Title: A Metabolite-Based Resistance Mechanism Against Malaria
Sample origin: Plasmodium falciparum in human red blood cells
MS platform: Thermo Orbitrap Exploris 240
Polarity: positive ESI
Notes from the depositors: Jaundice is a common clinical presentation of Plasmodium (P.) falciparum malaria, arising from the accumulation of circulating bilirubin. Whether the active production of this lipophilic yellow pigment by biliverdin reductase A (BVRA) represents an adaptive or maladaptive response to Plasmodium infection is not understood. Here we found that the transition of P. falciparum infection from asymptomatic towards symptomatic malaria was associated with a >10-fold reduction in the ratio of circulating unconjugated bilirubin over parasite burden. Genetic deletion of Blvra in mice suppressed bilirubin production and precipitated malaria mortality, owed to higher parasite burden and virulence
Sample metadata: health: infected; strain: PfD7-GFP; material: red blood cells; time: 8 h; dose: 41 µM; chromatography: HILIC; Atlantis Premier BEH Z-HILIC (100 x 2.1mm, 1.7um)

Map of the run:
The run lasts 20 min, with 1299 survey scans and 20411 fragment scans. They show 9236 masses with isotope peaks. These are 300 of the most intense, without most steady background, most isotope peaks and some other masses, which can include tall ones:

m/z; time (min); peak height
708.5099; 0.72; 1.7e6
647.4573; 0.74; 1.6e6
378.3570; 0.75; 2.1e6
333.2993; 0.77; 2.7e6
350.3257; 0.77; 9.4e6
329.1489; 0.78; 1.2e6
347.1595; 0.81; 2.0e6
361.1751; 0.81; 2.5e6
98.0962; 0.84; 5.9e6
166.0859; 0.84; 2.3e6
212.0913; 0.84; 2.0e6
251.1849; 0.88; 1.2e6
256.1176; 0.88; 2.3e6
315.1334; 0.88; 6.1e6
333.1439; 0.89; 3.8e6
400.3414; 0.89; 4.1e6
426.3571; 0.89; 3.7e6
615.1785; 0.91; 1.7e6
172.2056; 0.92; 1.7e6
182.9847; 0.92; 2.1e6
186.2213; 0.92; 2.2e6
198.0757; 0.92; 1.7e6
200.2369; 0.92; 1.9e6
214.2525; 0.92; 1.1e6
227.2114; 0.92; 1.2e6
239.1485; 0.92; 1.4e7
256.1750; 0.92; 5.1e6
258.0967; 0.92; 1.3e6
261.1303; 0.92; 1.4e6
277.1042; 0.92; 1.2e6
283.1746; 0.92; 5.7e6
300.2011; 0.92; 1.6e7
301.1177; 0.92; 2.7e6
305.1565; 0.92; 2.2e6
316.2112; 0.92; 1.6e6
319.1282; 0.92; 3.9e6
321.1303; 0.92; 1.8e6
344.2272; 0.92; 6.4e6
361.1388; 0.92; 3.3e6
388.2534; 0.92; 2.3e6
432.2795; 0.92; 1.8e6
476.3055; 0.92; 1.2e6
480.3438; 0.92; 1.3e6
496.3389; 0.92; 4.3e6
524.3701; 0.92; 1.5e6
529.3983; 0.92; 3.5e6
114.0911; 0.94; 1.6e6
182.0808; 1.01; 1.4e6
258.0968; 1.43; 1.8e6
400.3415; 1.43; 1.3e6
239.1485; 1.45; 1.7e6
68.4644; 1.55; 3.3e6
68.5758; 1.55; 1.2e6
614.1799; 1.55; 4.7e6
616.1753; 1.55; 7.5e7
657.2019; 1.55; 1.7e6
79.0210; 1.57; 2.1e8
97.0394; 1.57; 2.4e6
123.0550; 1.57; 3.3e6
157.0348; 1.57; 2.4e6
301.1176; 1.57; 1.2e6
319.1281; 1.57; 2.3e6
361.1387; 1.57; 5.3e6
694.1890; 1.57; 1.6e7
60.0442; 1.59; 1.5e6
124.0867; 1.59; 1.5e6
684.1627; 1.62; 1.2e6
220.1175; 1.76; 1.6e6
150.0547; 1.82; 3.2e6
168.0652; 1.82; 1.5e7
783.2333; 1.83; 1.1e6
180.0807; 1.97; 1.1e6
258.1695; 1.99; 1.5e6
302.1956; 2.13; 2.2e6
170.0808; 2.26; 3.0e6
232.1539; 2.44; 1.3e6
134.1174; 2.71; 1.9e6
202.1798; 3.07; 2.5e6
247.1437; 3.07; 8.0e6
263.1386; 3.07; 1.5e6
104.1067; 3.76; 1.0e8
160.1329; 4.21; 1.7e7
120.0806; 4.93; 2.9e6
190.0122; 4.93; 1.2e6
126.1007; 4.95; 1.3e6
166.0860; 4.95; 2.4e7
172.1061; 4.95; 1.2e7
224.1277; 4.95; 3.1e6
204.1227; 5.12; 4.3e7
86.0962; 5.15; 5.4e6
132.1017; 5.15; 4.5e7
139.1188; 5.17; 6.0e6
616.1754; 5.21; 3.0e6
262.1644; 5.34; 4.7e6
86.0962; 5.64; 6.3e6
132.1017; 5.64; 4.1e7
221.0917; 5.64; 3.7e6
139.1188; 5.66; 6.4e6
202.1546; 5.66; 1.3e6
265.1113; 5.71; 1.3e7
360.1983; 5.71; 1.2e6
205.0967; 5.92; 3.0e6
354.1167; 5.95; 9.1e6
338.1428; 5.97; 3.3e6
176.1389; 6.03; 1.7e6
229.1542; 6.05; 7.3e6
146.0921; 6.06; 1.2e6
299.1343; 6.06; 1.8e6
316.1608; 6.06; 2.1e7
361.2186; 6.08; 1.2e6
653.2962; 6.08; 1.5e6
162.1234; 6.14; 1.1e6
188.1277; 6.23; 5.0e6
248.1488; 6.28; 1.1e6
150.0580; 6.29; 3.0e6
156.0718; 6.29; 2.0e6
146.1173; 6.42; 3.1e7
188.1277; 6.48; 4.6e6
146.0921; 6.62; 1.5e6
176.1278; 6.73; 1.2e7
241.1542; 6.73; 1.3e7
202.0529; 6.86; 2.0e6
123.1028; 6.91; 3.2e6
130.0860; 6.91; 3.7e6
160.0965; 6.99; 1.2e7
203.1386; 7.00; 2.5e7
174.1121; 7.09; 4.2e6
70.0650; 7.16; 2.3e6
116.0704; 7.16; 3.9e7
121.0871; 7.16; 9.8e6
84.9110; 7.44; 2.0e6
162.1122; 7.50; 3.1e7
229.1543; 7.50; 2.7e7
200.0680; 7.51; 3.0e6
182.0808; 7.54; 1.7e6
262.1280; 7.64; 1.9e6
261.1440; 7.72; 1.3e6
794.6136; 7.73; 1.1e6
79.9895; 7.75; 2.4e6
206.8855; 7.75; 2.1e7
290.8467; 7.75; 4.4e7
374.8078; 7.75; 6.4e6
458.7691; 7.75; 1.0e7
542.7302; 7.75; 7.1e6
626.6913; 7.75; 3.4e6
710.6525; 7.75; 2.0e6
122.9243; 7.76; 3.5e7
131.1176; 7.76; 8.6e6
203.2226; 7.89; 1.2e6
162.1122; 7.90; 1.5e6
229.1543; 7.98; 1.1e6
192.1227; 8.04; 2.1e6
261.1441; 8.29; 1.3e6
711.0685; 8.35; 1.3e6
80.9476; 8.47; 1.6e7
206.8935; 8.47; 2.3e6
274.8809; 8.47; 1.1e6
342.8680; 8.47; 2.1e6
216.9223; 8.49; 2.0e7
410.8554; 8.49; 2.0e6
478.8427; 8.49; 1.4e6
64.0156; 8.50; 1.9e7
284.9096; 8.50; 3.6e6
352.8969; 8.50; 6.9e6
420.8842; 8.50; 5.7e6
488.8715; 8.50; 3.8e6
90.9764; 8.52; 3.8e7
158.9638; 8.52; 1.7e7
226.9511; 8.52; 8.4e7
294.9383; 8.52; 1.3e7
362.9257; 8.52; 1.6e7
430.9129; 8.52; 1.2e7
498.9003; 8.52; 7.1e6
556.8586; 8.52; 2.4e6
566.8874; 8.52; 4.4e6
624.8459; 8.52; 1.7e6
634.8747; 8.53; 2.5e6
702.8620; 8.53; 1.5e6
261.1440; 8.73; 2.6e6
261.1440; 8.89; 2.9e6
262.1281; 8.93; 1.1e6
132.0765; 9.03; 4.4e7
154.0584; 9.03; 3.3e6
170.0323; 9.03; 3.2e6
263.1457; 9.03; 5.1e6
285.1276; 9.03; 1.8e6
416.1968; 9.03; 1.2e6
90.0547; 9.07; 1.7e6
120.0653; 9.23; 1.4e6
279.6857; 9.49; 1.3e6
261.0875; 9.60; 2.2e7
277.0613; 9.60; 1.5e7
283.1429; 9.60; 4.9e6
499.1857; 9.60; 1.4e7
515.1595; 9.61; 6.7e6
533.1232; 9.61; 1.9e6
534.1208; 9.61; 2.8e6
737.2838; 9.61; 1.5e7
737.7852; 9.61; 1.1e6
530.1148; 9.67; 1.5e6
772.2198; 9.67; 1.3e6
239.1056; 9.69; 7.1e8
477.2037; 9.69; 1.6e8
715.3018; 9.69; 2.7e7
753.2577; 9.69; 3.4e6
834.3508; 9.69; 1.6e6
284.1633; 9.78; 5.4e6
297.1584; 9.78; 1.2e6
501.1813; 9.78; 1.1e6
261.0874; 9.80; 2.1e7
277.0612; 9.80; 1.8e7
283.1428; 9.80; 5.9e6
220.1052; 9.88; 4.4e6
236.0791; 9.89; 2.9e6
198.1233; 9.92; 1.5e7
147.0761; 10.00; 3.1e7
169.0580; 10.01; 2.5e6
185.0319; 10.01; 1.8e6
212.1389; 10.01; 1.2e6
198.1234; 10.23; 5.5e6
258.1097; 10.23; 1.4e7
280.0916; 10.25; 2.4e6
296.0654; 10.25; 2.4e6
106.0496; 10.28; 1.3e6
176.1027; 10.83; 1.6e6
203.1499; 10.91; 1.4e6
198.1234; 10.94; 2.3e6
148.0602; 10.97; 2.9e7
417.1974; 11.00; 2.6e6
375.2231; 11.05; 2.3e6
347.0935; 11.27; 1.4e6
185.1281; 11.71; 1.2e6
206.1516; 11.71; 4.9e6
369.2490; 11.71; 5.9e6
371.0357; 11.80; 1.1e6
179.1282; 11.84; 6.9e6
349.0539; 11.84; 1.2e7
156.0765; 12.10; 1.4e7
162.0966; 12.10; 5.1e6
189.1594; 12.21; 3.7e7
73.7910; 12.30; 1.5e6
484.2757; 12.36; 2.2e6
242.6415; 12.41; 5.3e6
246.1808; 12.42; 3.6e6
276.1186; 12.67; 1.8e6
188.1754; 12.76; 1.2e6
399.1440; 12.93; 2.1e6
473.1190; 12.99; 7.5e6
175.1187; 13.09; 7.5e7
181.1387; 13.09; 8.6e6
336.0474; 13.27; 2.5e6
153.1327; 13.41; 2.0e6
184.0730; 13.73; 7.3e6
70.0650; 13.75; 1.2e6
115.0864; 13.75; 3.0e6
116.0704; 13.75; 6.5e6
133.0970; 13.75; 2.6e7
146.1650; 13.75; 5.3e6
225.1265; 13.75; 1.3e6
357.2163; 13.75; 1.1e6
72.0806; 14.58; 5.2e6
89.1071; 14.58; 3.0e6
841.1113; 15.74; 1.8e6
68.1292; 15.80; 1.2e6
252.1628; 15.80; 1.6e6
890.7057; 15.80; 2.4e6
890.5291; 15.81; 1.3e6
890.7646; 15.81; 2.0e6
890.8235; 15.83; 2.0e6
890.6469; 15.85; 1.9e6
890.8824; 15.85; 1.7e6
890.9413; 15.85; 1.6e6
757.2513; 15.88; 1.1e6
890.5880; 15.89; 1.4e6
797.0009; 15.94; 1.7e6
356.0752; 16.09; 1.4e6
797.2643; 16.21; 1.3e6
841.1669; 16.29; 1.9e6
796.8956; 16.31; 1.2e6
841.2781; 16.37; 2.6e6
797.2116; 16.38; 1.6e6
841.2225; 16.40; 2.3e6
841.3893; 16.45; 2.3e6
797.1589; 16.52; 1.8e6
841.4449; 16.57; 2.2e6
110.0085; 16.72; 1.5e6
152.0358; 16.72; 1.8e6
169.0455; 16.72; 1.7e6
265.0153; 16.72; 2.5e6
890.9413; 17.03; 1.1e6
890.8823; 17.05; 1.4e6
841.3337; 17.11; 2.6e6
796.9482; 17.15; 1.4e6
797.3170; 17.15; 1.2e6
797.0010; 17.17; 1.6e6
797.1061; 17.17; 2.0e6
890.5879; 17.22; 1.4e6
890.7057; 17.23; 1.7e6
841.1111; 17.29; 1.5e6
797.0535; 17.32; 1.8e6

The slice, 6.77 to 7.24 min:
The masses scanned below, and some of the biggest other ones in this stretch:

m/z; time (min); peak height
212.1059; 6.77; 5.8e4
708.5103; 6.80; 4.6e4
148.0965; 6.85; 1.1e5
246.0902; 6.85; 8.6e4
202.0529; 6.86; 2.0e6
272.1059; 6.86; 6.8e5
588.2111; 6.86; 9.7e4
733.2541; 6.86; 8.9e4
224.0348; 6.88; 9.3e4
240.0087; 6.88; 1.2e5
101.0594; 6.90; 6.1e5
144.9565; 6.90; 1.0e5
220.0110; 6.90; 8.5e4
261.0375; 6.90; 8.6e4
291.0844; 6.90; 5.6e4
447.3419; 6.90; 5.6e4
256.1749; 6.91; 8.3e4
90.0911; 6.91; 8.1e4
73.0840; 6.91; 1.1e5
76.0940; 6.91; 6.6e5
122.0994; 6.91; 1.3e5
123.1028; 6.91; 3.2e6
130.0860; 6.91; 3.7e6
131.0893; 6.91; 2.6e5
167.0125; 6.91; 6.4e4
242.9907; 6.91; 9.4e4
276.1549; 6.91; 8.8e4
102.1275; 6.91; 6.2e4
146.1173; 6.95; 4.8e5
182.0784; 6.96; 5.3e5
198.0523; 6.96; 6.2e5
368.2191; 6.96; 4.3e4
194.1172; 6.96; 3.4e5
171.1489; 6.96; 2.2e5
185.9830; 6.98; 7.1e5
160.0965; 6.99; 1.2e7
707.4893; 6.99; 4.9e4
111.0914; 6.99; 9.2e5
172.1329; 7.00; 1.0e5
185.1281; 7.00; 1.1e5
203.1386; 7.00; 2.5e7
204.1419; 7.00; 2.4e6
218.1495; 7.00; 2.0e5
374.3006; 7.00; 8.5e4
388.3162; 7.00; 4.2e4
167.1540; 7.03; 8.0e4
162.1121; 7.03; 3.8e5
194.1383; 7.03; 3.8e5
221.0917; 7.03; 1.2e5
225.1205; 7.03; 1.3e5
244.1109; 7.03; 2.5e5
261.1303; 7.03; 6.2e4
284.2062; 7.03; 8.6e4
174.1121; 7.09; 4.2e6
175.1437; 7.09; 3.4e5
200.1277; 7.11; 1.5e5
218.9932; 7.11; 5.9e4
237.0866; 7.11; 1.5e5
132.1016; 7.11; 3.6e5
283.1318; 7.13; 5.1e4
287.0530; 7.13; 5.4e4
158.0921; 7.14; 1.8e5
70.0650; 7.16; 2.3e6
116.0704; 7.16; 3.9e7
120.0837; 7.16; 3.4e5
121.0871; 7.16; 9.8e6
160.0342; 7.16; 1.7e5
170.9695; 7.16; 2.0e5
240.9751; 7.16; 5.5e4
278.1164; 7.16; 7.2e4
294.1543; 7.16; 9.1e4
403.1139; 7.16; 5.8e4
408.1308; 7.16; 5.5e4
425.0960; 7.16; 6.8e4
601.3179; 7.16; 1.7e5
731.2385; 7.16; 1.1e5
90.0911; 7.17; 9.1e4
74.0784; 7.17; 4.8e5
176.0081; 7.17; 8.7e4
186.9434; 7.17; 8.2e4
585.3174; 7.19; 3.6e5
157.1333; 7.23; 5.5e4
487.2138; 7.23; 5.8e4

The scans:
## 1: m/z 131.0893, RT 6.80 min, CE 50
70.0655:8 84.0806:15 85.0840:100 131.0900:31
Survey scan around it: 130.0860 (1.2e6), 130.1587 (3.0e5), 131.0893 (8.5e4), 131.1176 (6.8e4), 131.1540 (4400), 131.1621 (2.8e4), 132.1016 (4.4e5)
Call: Ion formula C6H12NO2+; adduct and structure open. The selected precursor is its M+1 isotope peak. The spectrum may be mixed.

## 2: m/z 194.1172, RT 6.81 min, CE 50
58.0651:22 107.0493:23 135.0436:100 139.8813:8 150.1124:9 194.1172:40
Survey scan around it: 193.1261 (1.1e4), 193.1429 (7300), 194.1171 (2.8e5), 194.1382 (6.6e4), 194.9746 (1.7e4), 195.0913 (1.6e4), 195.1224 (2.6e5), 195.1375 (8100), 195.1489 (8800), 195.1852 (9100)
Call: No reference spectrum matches. Formula: undetermined. Mass differences fit C3H9N to 135.0436. Low-mass fragments fit 107.0493 C7H7O+, 58.0651 C3H8N+.

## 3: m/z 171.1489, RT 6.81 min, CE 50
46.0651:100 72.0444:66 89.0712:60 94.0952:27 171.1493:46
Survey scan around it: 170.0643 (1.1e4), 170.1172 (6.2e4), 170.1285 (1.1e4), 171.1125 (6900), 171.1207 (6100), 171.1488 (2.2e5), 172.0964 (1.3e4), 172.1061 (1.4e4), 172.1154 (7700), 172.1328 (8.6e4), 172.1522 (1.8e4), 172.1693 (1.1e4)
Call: Likely formula C9H18N2O ([M+H]+, ion C9H19N2O+). Class: Organic carbonic acids and derivatives.
Chance of each structure for C9H18N2O [M+H]+:
  1-Cyclohexyl-3-ethylurea, CCNC(=O)NC1CCCCC1 0.11
  3-Cyclohexyl-1,1-dimethylurea, CN(C)C(=O)NC1CCCCC1 0.06
  not listed 0.83
Annotated peaks:
  46.0651 C2H8N+
  72.0444 C3H6NO+ (C6H13N lost)
  89.0712 C3H9N2O+ (C6H10 lost)
  171.1493 C9H19N2O+ (precursor)

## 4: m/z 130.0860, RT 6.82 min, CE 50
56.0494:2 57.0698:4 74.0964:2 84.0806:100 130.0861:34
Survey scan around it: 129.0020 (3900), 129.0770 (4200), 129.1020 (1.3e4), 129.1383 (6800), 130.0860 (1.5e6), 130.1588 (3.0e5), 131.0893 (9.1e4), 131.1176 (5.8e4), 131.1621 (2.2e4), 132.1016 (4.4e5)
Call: Likely formula C6H11NO2 ([M+H]+, ion C6H12NO2+).
Chance of each structure for C6H11NO2 [M+H]+:
  Pipecolic acid, O=C(O)C1CCCCN1 0.34
  not listed 0.66
Annotated peaks:
  84.0806 C5H10N+ (CH2O2 lost)
  130.0861 C6H12NO2+ (precursor)

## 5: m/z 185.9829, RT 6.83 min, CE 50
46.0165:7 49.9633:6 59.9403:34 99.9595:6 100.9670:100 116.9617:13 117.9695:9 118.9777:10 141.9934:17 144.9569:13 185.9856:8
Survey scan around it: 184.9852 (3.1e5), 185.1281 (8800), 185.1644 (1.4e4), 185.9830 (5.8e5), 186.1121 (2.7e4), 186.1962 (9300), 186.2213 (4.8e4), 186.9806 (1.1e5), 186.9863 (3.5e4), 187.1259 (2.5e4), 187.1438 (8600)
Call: Likely inorganic or metal-containing ion.

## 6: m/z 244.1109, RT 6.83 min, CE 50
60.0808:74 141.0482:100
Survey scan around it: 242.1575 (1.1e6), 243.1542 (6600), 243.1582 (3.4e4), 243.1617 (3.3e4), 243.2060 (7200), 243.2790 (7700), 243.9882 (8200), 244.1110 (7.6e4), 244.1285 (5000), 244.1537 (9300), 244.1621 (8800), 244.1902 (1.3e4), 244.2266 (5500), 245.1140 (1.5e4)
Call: Ion formula C10H18N3O2S+; adduct and structure open.
Chance of each structure for C10H17N3O2S [M+H]+:
  S-methyl-ergothioneine, CSc1ncc(CC(C(=O)[O-])[N+](C)(C)C)[nH]1 0.46
  not listed 0.54
Annotated peaks:
  60.0808 C3H10N+
  141.0482 C6H9N2S+

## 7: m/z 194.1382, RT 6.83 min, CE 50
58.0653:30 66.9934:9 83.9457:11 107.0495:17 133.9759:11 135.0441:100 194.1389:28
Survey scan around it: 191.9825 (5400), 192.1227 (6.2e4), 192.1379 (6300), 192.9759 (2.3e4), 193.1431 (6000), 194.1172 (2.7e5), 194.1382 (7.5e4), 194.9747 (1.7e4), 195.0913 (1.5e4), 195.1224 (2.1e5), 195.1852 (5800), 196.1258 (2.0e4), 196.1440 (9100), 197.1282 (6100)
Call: Ion formula C8H20NO4+; adduct and structure open. A better scan would help confirm this. Some main peaks are unassigned, so the spectrum may be mixed. The spectrum may be mixed.

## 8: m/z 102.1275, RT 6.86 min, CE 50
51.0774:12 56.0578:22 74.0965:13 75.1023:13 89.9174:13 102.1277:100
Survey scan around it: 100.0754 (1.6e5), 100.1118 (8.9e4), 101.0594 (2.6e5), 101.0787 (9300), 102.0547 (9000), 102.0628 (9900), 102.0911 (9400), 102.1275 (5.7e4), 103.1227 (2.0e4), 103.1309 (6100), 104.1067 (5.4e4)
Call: Likely formula C6H15N ([M+H]+, ion C6H16N+).

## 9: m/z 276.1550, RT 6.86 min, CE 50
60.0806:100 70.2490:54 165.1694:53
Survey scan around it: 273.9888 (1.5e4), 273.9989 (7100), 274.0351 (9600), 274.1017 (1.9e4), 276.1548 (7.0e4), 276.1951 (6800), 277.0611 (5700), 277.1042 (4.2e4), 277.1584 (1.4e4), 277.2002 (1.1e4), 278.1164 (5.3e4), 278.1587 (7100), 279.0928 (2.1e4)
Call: Ion formula probably C11H22N3O5+. A better scan would help confirm this. Some main peaks are unassigned, so the spectrum may be mixed.

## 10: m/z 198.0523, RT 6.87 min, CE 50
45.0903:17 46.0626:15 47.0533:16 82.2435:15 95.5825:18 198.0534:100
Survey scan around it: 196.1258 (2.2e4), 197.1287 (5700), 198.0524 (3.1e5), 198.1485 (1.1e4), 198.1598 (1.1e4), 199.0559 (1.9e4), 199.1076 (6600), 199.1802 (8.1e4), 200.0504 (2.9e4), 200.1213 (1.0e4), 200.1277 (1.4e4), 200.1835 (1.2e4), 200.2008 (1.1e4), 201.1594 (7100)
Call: Ion formula C7H13KNO3+; adduct and structure open. Another ion of the same compound would help confirm this.

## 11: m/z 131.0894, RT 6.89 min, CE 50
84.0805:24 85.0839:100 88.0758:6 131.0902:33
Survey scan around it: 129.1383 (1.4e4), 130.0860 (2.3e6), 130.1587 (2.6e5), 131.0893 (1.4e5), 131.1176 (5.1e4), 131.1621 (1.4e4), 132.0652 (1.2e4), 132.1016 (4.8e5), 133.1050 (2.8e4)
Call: Ion formula C6H12NO2+; adduct and structure open. The selected precursor is its M+1 isotope peak.

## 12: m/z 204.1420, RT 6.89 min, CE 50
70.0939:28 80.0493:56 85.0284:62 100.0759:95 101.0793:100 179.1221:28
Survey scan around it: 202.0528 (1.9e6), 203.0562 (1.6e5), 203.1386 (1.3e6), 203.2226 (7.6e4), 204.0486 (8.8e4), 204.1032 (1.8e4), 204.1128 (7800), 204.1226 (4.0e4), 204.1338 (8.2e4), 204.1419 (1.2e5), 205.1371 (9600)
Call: Ion formula C9H19N2O3+; adduct and structure open. Class: Carboxylic acids and derivatives. The selected precursor is its M+1 isotope peak. The spectrum may be mixed.

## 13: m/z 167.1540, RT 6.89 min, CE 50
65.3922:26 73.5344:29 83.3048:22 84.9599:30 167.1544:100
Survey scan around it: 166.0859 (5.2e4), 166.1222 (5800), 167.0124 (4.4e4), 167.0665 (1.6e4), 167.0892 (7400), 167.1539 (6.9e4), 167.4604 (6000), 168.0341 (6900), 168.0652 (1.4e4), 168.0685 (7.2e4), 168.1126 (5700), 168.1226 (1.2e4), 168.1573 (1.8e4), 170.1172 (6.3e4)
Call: Ion formula probably C10H19N2+. Another ion of the same compound would help confirm this. Some main peaks are unassigned, so the spectrum may be mixed. The spectrum may be mixed.

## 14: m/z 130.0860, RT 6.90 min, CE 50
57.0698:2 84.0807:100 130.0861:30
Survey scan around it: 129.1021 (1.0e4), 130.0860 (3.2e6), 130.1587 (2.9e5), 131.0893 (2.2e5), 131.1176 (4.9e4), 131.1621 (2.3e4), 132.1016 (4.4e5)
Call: Likely formula C6H11NO2 ([M+H]+, ion C6H12NO2+).
Chance of each structure for C6H11NO2 [M+H]+:
  Pipecolic acid, O=C(O)C1CCCCN1 0.34
  not listed 0.66
Annotated peaks:
  84.0807 C5H10N+ (CH2O2 lost)
  130.0861 C6H12NO2+ (precursor)

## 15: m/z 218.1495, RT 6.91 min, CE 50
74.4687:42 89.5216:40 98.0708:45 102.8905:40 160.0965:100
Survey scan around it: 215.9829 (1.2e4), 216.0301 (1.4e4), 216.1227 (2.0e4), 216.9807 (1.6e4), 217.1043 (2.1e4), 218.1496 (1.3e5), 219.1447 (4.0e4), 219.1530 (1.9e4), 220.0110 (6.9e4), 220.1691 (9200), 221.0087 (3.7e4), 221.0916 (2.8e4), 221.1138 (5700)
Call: Ion formula probably C9H20N3O3+.
Annotated peaks:
  98.0708 C4H8N3+
  160.0965 C7H14NO3+ (C2H6N2 lost)

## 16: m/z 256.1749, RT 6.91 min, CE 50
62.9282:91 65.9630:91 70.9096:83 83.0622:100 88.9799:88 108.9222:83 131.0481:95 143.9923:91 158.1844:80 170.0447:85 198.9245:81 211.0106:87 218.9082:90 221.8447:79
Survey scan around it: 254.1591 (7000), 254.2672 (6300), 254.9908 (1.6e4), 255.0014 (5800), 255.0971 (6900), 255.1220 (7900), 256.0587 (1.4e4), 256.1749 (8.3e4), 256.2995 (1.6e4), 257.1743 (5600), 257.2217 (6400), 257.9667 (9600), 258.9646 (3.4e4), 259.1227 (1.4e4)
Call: Ion formula C10H26NO6+; adduct and structure open. Another ion of the same compound would help confirm this. Some main peaks are unassigned, so the spectrum may be mixed.

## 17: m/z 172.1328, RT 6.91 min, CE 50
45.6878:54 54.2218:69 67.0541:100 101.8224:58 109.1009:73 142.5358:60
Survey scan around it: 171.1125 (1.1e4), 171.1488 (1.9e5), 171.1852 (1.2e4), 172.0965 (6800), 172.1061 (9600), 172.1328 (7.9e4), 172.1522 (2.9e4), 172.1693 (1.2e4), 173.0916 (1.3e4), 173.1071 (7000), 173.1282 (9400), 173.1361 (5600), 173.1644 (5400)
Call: Ion formula C9H18NO2+; adduct and structure open. Some main peaks are unassigned, so the spectrum may be mixed.

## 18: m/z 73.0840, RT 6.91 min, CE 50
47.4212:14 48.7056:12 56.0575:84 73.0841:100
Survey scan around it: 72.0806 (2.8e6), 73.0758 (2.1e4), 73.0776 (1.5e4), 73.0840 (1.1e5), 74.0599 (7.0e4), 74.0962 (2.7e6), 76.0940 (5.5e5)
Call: Ion formula C4H10N+; adduct and structure open. The selected precursor is its M+1 isotope peak.

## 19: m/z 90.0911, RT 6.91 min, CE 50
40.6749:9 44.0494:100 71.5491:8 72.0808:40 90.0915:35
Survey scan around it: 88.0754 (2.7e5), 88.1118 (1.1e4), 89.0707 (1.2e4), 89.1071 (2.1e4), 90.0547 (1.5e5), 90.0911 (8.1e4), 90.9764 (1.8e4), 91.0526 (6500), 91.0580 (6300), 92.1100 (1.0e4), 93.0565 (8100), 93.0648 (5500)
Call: Likely formula C4H11NO ([M+H]+, ion C4H12NO+). Class: Organonitrogen compounds. The spectrum may be mixed.
Chance of each structure for C4H11NO [M+H]+:
  2-(ethylamino)ethanol, CCNCCO 0.27
  Dimethylethanolamine, CN(C)CCO 0.25
  3-(methylamino)propan-1-ol, CNCCCO 0.05
  not listed 0.43
Annotated peaks:
  44.0494 C2H6N+ (C2H6O lost)
  72.0808 C4H10N+ (H2O lost)
  90.0915 C4H12NO+ (precursor)

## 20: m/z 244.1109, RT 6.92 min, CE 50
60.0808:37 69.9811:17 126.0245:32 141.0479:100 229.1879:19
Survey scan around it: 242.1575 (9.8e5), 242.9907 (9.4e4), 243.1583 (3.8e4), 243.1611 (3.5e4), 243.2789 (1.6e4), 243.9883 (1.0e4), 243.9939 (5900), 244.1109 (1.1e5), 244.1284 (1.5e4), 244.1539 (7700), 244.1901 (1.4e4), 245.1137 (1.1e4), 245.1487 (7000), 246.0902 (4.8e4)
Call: Ion formula C10H18N3O2S+; adduct and structure open.
Chance of each structure for C10H17N3O2S [M+H]+:
  S-methyl-ergothioneine, CSc1ncc(CC(C(=O)[O-])[N+](C)(C)C)[nH]1 0.46
  not listed 0.54
Annotated peaks:
  60.0808 C3H10N+
  126.0245 C5H6N2S+•
  141.0479 C6H9N2S+

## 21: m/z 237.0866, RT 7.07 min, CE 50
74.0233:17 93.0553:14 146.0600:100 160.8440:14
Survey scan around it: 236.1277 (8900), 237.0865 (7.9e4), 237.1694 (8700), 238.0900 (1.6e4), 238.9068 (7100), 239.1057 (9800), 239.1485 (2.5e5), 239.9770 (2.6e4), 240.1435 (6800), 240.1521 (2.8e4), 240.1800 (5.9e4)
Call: Ion formula C11H13N2O4+; adduct and structure open.
Chance of each structure for C11H12N2O4 [M+H]+:
  Formylkynurenine, NC(CC(=O)c1ccccc1NC=O)C(=O)O 0.37
  2-amino-3-[(3S)-3-hydroperoxyindol-3-yl]propanoic acid, NC(CC1(OO)C=Nc2ccccc21)C(=O)O 0.07
  3-(3-hydroxy-2-oxo-2,3-dihydro-1H-indol-3-yl)-alanine, NC(CC1(O)C(=O)Nc2ccccc21)C(=O)O 0.04
  not listed 0.52
Annotated peaks:
  74.0233 C2H4NO2+
  93.0553 C3H9O3+
  146.0600 C9H8NO+ (C2H5NO3 lost)

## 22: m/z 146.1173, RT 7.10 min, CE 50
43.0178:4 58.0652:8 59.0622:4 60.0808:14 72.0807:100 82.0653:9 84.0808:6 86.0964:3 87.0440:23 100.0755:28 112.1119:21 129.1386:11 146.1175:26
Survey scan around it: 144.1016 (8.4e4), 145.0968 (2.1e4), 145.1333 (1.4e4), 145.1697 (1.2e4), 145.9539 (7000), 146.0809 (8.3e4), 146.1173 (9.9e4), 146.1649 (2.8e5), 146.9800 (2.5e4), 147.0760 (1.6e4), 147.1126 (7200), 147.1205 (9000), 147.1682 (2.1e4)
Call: Ion formula C7H16NO2+; adduct and structure open.
Annotated peaks:
  58.0652 C3H8N+ (C4H8O2 lost)
  60.0808 C3H10N+ (C4H6O2 lost)
  72.0807 C4H10N+ (C3H6O2 lost)
  82.0653 C5H8N+
  84.0808 C5H10N+ (C2H6O2 lost)
  87.0440 C4H7O2+ (C3H9N lost)
  100.0755 C5H10NO+ (C2H6O lost)
  146.1175 C7H16NO2+ (precursor)

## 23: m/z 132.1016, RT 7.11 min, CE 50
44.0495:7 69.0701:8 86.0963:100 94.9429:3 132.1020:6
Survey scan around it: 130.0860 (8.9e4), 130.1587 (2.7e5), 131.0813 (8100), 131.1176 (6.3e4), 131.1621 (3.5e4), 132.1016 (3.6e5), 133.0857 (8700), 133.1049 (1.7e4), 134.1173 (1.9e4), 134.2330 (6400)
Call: Ion formula C6H14NO2+; adduct and structure open. Class: Carboxylic acids and derivatives. May be an in-source fragment.
Annotated peaks:
  44.0495 C2H6N+ (C4H8O2 lost)
  69.0701 C5H9+ (CH5NO2 lost)
  86.0963 C5H12N+ (CH2O2 lost)
  132.1020 C6H14NO2+ (precursor)

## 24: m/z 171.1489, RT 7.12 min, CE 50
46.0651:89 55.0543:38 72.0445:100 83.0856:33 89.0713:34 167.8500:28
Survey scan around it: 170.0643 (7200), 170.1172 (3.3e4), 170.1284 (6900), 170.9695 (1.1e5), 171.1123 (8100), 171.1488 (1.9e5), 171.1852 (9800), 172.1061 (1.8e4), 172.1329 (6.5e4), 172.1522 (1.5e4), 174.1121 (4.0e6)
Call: [M+H]+ of C9H18N2O: 3-Cyclohexyl-1,1-dimethylurea, CN(C)C(=O)NC1CCCCC1.
Chance of each structure for C9H18N2O [M+H]+:
  3-Cyclohexyl-1,1-dimethylurea, CN(C)C(=O)NC1CCCCC1 0.92
  not listed 0.08
Annotated peaks:
  46.0651 C2H8N+
  55.0543 C4H7+
  72.0445 C3H6NO+ (C6H13N lost)
  83.0856 C6H11+ (piece *C1CCCCC1)
  89.0713 C3H9N2O+ (C6H10 lost)

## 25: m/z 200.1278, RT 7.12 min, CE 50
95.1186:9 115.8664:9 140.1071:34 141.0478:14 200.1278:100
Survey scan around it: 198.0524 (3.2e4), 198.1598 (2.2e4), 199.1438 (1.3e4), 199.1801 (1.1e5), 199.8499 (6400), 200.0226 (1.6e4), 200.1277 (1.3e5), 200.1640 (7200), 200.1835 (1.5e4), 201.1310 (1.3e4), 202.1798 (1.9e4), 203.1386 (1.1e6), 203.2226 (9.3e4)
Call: Ion formula C10H18NO3+; adduct and structure open.
Annotated peaks:
  140.1071 C8H14NO+ (C2H4O2 lost)
  200.1278 C10H18NO3+ (precursor)

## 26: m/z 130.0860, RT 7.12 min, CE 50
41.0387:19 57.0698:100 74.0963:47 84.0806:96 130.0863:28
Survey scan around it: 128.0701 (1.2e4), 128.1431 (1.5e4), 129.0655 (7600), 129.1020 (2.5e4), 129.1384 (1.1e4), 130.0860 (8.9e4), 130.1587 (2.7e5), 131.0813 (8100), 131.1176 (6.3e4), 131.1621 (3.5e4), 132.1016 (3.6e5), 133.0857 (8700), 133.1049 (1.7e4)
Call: Likely formula C6H11NO2 ([M+H]+, ion C6H12NO2+).
Chance of each structure for C6H11NO2 [M+H]+:
  Pipecolic acid, O=C(O)C1CCCCN1 0.21
  2-imino-4-methylpentanoic acid, CC(C)CC(=N)C(=O)O 0.03
  not listed 0.76
Annotated peaks:
  41.0387 C3H5+ (C3H7NO2 lost)
  57.0698 C4H9+ (C2H3NO2 lost)
  74.0963 C4H12N+ (C2O2 lost)
  84.0806 C5H10N+ (CH2O2 lost)
  130.0863 C6H12NO2+ (precursor)

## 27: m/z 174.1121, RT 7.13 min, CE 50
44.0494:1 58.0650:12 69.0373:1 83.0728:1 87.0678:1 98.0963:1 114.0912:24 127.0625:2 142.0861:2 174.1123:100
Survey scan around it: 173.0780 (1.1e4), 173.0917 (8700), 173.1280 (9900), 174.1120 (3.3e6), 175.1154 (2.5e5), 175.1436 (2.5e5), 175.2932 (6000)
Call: Ion formula C8H16NO3+; adduct and structure open.
Chance of each structure for C8H16NO3 [M]+:
  COC(=O)C1CC(O)C[N+]1(C)C (in silico) 0.12
  COC(=O)C1C(O)CC[N+]1(C)C (in silico) 0.07
  not listed 0.81
Annotated peaks:
  58.0650 C3H8N+
  98.0963 C6H12N+ (C2H4O3 lost)
  114.0912 C6H12NO+ (C2H4O2 lost)
  142.0861 C7H12NO2+ (CH4O lost)
  174.1123 C8H16NO3+ (precursor)

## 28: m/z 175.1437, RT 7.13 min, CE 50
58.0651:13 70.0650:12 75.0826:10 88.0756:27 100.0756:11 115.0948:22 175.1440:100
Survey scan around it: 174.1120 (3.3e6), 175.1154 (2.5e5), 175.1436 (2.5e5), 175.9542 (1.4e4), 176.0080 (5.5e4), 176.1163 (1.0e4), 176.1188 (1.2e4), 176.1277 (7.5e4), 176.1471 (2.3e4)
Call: Ion formula C8H19N2O2+; adduct and structure open.
Annotated peaks:
  58.0651 C3H8N+
  70.0650 C4H8N+
  88.0756 C4H10NO+ (C4H9NO lost)
  100.0756 C5H10NO+ (C3H9NO lost)
  175.1440 C8H19N2O2+ (precursor)

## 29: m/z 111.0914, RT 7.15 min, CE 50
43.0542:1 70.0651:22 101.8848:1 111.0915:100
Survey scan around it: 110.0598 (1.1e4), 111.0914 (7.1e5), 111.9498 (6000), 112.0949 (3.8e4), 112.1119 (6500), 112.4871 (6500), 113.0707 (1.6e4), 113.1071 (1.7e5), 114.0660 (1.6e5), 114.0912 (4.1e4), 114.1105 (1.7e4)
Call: Ion formula C6H11N2+; adduct and structure open.
Annotated peaks:
  43.0542 C3H7+ (C3H4N2 lost)
  70.0651 C4H8N+ (C2H3N lost)
  111.0915 C6H11N2+ (precursor)

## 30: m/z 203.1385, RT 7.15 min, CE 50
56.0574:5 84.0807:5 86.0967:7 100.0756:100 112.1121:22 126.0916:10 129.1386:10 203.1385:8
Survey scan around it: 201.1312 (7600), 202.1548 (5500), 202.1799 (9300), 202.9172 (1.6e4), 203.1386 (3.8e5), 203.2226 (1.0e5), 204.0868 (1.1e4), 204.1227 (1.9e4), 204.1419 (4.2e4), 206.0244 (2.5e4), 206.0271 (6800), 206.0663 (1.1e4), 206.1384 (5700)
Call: Ion formula C9H19N2O3+; adduct and structure open. Class: Carboxylic acids and derivatives.
Annotated peaks:
  84.0807 C5H10N+
  86.0967 C5H12N+
  100.0756 C5H10NO+
  112.1121 C7H14N+ (C2H5NO3 lost)
  126.0916 C7H12NO+ (C2H7NO2 lost)
  129.1386 C7H17N2+ (C2H2O3 lost)
  203.1385 C9H19N2O3+ (precursor)

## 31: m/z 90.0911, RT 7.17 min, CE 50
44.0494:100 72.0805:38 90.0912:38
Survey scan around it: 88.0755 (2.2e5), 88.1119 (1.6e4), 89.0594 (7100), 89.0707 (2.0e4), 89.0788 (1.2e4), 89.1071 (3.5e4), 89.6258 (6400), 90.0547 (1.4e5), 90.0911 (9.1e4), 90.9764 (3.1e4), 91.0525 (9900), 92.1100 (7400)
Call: Likely formula C4H11NO ([M+H]+, ion C4H12NO+). Class: Organonitrogen compounds.
Chance of each structure for C4H11NO [M+H]+:
  Dimethylethanolamine, CN(C)CCO 0.38
  2-(ethylamino)ethanol, CCNCCO 0.12
  3-(methylamino)propan-1-ol, CNCCCO 0.04
  not listed 0.46
Annotated peaks:
  44.0494 C2H6N+ (C2H6O lost)
  72.0805 C4H10N+ (H2O lost)
  90.0912 C4H12NO+ (precursor)

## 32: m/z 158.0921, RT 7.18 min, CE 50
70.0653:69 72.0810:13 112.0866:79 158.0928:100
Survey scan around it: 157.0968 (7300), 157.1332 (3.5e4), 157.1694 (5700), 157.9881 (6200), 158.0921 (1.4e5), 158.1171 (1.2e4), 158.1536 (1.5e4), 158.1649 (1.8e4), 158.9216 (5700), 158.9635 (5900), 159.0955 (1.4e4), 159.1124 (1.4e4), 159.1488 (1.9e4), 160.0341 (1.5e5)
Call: Likely formula C6H11N3O2 ([M+H]+, ion C6H12N3O2+). Class: Carboxylic acids and derivatives.
Annotated peaks:
  70.0653 C4H8N+ (C2H4N2O2 lost)
  72.0810 C4H10N+ (C2H2N2O2 lost)
  112.0866 C5H10N3+ (CH2O2 lost)
  158.0928 C6H12N3O2+ (precursor)

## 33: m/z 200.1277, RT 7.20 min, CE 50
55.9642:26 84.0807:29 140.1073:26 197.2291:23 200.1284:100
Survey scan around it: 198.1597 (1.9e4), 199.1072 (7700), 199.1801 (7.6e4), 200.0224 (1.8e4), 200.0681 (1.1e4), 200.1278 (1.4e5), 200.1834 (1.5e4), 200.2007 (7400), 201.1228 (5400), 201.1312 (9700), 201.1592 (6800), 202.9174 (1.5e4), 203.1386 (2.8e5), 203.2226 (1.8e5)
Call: Ion formula C10H18NO3+; adduct and structure open.
Annotated peaks:
  84.0807 C5H10N+
  140.1073 C8H14NO+ (C2H4O2 lost)
  200.1284 C10H18NO3+ (precursor)

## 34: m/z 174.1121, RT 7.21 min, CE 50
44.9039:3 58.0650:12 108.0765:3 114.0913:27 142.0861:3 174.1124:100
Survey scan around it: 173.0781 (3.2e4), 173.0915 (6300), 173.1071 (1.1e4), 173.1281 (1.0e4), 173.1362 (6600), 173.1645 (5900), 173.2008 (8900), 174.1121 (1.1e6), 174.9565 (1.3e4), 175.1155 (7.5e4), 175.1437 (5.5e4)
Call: Likely formula C8H15NO3 ([M+H]+, ion C8H16NO3+).
Chance of each structure for C8H15NO3 [M+H]+:
  6-Acetamidohexanoic acid, CC(=O)NCCCCCC(=O)O 0.06
  CC1OC(O)=CC(O)C1N(C)C (in silico) 0.04
  not listed 0.90
Annotated peaks:
  58.0650 C3H8N+
  114.0913 C6H12NO+ (C2H4O2 lost)
  142.0861 C7H12NO2+ (CH4O lost)
  174.1124 C8H16NO3+ (precursor)

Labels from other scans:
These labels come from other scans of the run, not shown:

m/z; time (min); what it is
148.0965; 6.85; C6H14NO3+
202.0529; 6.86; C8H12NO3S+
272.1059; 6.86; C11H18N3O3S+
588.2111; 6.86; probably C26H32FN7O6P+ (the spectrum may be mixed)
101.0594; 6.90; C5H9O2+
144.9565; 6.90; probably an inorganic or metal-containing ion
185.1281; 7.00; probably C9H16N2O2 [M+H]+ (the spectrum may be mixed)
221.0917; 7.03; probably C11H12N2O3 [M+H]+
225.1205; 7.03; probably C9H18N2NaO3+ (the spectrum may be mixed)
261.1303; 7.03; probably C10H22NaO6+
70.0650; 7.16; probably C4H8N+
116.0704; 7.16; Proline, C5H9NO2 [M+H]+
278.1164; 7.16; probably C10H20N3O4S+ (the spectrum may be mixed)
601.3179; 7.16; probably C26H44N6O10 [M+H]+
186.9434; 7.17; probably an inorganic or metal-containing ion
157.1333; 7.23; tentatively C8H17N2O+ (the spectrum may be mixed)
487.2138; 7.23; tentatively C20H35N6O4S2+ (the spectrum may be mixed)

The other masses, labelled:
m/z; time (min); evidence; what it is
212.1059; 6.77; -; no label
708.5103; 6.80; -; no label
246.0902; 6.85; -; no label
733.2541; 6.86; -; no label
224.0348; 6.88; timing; probably [M+Na]+ of the molecule that gives 202.0529 (C8H11NO3S)
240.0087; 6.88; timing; probably [M+K]+ of the molecule that gives 202.0529 (C8H11NO3S)
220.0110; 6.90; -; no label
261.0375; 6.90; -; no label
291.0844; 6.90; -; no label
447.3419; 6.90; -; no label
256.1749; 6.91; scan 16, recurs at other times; probably C10H26NO6+ (the spectrum may be mixed) (perhaps background, or a peak's tail)
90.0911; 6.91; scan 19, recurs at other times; probably C4H11NO [M+H]+ (the spectrum may be mixed) (perhaps background, or a peak's tail)
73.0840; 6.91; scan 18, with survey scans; probably an isotope peak of 72.0806
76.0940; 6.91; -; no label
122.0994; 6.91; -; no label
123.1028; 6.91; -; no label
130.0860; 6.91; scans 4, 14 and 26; probably C6H11NO2 [M+H]+
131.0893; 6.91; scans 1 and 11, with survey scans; probably an isotope peak of 130.0860
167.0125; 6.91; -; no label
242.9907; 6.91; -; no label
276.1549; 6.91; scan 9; tentatively C11H22N3O5+ (the spectrum may be mixed)
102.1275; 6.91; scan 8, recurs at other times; probably C6H15N [M+H]+ (perhaps background, or a peak's tail)
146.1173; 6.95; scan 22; C7H16NO2+
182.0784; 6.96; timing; probably [M+Na]+ of the molecule that gives 198.0523 (C7H13NO3)
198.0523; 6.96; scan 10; probably C7H13KNO3+, which with 160.0965 and 182.0784 fits [M+K]+ of C7H13NO3
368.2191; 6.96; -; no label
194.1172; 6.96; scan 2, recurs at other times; no label (perhaps background, or a peak's tail)
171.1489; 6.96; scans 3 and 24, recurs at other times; 3-Cyclohexyl-1,1-dimethylurea, C9H18N2O [M+H]+ (perhaps background, or a peak's tail)
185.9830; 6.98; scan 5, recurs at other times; probably an inorganic or metal-containing ion (perhaps background, or a peak's tail)
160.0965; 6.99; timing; probably [M+H]+ of the molecule that gives 198.0523 (C7H13NO3)
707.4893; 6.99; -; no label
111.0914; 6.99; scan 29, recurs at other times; C6H11N2+ (perhaps background, or a peak's tail)
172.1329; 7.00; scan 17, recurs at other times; probably C9H18NO2+ (the spectrum may be mixed) (perhaps background, or a peak's tail)
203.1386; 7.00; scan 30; C9H19N2O3+
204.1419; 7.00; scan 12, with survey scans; probably an isotope peak of 203.1386
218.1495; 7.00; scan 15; tentatively C9H20N3O3+
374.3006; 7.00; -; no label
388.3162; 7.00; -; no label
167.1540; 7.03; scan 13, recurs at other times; tentatively C10H19N2+ (the spectrum may be mixed) (perhaps background, or a peak's tail)
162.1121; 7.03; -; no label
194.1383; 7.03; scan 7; probably C8H20NO4+ (the spectrum may be mixed)
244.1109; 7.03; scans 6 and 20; C10H18N3O2S+
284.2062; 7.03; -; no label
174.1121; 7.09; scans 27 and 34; probably C8H15NO3 [M+H]+
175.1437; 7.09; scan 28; C8H19N2O2+
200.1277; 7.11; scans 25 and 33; C10H18NO3+
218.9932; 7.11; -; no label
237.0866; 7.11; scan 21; C11H13N2O4+
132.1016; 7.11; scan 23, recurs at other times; C6H14NO2+ (perhaps background, or a peak's tail)
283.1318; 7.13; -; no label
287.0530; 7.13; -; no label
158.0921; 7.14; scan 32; probably C6H11N3O2 [M+H]+
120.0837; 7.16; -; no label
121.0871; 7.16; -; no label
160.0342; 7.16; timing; probably [M+2Na-H]+ of the molecule that gives 116.0704 (Proline)
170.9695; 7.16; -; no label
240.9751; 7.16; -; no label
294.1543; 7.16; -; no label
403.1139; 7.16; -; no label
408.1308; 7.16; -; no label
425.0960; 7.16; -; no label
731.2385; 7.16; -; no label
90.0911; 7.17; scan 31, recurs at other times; probably C4H11NO [M+H]+ (perhaps background, or a peak's tail)
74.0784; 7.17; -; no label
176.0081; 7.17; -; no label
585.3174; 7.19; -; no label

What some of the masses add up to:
- At 6.86 min, 3 masses probably come from one molecule, C8H11NO3S: 202.0529 [M+H]+, 224.0348 [M+Na]+ and 240.0087 [M+K]+.
- At 6.96 min, 3 masses probably come from one molecule, C7H13NO3: 198.0523 [M+K]+, 160.0965 [M+H]+ and 182.0784 [M+Na]+.
- At 7.16 min, 2 masses probably come from one molecule, Proline (C5H9NO2): 116.0704 [M+H]+ and 160.0342 [M+2Na-H]+.